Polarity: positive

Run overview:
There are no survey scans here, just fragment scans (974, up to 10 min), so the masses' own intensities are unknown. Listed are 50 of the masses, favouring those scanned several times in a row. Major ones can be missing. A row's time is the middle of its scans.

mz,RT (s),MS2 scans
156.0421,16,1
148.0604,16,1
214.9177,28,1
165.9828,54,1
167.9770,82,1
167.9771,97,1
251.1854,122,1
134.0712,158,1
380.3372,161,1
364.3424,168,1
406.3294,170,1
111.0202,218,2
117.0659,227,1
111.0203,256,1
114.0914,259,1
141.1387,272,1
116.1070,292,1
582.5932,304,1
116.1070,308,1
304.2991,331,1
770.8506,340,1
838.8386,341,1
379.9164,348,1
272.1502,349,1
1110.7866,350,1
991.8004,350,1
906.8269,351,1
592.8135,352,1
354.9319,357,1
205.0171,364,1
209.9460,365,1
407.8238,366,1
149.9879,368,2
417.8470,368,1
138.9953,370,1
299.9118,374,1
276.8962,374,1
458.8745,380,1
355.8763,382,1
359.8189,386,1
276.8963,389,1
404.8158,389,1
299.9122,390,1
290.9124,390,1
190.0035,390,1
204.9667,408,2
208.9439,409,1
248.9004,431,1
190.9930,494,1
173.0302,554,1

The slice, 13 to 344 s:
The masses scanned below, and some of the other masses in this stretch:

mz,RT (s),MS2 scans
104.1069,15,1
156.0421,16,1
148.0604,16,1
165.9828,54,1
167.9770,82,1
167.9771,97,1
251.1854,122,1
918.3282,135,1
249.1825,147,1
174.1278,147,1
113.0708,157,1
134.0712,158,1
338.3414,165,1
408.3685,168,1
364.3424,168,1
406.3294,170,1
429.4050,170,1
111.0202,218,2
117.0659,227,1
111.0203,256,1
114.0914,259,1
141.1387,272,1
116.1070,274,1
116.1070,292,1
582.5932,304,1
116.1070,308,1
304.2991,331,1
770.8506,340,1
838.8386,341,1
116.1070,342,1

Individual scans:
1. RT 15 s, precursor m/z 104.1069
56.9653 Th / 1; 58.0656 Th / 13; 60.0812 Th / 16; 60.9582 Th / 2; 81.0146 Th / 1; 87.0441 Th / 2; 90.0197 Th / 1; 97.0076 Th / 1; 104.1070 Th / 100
Composition C5H14NO+; not identified further. (p = 0.98). Class: Organonitrogen compounds.
Peak assignments:
  58.0656 = C3H8N+ (loss of C2H6O)
  60.0812 = C3H10N+ (loss of C2H4O)
  104.1070 = C5H14NO+ precursor

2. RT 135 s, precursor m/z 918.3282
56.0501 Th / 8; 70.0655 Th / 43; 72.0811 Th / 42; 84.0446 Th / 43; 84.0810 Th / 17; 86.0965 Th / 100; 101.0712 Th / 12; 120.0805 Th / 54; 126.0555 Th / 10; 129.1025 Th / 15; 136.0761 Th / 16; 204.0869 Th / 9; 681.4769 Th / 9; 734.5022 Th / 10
No confident match or formula.

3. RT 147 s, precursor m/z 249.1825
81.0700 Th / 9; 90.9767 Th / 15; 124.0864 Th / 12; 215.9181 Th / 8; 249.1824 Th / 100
Composition C14H26NaO2+; not identified further. This ion alone may not settle the call.

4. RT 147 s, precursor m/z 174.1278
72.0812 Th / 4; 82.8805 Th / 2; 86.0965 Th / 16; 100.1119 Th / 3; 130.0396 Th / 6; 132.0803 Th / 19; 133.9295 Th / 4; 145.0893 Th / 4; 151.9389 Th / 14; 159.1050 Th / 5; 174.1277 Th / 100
Composition C12H16N+; not identified further. (p = 0.94).
Peak assignments:
  72.0812 = C4H10N+ (loss of C8H6)
  86.0965 = C5H12N+ (loss of C7H4)
  132.0803 = C9H10N+ (loss of C3H6)
  145.0893 = C10H11N+•
  159.1050 = C11H13N+•
  174.1277 = C12H16N+ precursor

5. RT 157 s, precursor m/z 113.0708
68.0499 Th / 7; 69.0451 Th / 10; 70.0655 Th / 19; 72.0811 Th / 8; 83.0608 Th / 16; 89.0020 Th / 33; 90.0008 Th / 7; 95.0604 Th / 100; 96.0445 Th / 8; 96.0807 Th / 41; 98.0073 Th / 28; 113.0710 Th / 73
Ion C5H9N2O+, likely [M+H]+ of C5H8N2O; structure open. (p = 0.82).
Peak assignments:
  68.0499 = C4H6N+ (loss of CH3NO)
  69.0451 = C3H5N2+ (loss of C2H4O)
  70.0655 = C4H8N+ (loss of HNCO)
  83.0608 = C4H7N2+ (loss of CH2O)
  95.0604 = C5H7N2+ (loss of H2O)
  96.0445 = C5H6NO+ (loss of NH3)
  113.0710 = C5H9N2O+ precursor

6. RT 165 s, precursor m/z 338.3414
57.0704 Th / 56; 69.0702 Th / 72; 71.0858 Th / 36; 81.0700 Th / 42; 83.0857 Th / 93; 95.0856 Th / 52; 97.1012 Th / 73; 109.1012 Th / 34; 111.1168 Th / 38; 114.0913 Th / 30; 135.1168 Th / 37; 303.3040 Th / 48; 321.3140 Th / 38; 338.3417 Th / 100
Composition C22H44NO+; not identified further. (p = 1.00). Class: Fatty Acyls.
Peak assignments:
  57.0704 = C4H9+
  69.0702 = C5H9+
  71.0858 = C5H11+
  81.0700 = C6H9+
  83.0857 = C6H11+
  95.0856 = C7H11+
  97.1012 = C7H13+
  109.1012 = C8H13+
  111.1168 = C8H15+
  114.0913 = C6H12NO+
  135.1168 = C10H15+
  303.3040 = C22H39+ (loss of H2O + NH3)
  321.3140 = C22H41O+ (loss of NH3)
  338.3417 = C22H44NO+ precursor

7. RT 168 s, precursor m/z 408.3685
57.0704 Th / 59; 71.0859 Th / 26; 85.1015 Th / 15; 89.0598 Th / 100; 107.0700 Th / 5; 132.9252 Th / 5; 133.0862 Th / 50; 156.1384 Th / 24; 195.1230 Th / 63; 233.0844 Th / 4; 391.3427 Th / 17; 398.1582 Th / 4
Composition C22H50NO5+; not identified further. (p = 0.99). Class: Organooxygen compounds.
Peak assignments:
  57.0704 = C4H9+
  71.0859 = C5H11+
  85.1015 = C6H13+
  107.0700 = C4H11O3+
  156.1384 = C9H18NO+
  195.1230 = C8H19O5+
  391.3427 = C22H47O5+ (loss of NH3)

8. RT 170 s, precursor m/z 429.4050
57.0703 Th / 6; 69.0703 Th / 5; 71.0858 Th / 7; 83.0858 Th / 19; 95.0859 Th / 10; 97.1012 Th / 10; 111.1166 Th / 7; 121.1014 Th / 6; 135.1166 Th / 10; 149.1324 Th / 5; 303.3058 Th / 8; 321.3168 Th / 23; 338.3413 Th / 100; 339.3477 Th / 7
Composition C25H53N2O3+; not identified further. (p = 0.97).
Peak assignments:
  57.0703 = C4H9+
  69.0703 = C5H9+
  71.0858 = C5H11+
  83.0858 = C6H11+
  95.0859 = C7H11+
  97.1012 = C7H13+
  111.1166 = C8H15+
  121.1014 = C9H13+
  135.1166 = C10H15+
  149.1324 = C11H17+
  303.3058 = C22H39+
  321.3168 = C22H41O+
  338.3413 = C22H44NO+ (loss of C3H9NO2)

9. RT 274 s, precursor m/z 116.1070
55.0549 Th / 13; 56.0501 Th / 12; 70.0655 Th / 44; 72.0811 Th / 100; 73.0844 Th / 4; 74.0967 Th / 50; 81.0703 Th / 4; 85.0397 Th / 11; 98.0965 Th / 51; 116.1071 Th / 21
Composition C6H14NO+; not identified further. (p = 1.00). Class: Organooxygen compounds.
Peak assignments:
  55.0549 = C4H7+ (loss of C2H7NO)
  56.0501 = C3H6N+ (loss of C3H8O)
  70.0655 = C4H8N+ (loss of C2H6O)
  72.0811 = C4H10N+ (loss of C2H4O)
  74.0967 = C4H12N+ (loss of C2H2O)
  81.0703 = C6H9+ (loss of H2O + NH3)
  98.0965 = C6H12N+ (loss of H2O)
  116.1071 = C6H14NO+ precursor

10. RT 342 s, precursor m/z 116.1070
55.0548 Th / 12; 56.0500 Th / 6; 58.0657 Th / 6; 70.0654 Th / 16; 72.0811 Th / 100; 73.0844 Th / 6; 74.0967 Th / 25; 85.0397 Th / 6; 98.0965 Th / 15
Composition C6H14NO+; not identified further. (p = 1.00).
Peak assignments:
  55.0548 = C4H7+ (loss of C2H7NO)
  56.0500 = C3H6N+ (loss of C3H8O)
  58.0657 = C3H8N+ (loss of C3H6O)
  70.0654 = C4H8N+ (loss of C2H6O)
  72.0811 = C4H10N+ (loss of C2H4O)
  74.0967 = C4H12N+ (loss of C2H2O)
  98.0965 = C6H12N+ (loss of H2O)

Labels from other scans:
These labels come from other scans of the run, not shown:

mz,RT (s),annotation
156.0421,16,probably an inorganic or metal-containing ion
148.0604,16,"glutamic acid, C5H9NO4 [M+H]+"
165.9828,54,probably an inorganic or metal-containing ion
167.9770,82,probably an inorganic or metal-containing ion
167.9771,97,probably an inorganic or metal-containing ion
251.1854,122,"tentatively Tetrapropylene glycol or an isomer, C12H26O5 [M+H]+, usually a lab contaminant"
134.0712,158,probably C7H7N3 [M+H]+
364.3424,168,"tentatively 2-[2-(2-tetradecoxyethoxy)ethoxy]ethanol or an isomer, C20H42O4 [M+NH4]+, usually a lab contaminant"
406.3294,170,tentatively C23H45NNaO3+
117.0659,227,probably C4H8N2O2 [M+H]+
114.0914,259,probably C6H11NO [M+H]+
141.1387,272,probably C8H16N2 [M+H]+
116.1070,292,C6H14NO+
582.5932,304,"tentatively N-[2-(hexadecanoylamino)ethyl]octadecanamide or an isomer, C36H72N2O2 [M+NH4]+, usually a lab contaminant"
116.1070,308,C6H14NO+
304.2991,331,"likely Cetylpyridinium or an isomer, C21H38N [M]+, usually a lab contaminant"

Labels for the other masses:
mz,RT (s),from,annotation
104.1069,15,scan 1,C5H14NO+
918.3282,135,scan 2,no label
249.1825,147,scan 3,probably C14H26NaO2+
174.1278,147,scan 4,C12H16N+
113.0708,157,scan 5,probably C5H8N2O [M+H]+
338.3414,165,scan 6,C22H44NO+
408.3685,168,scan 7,C22H50NO5+
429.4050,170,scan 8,C25H53N2O3+
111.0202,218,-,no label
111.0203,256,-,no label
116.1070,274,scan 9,C6H14NO+
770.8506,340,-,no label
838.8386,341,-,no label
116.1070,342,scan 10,C6H14NO+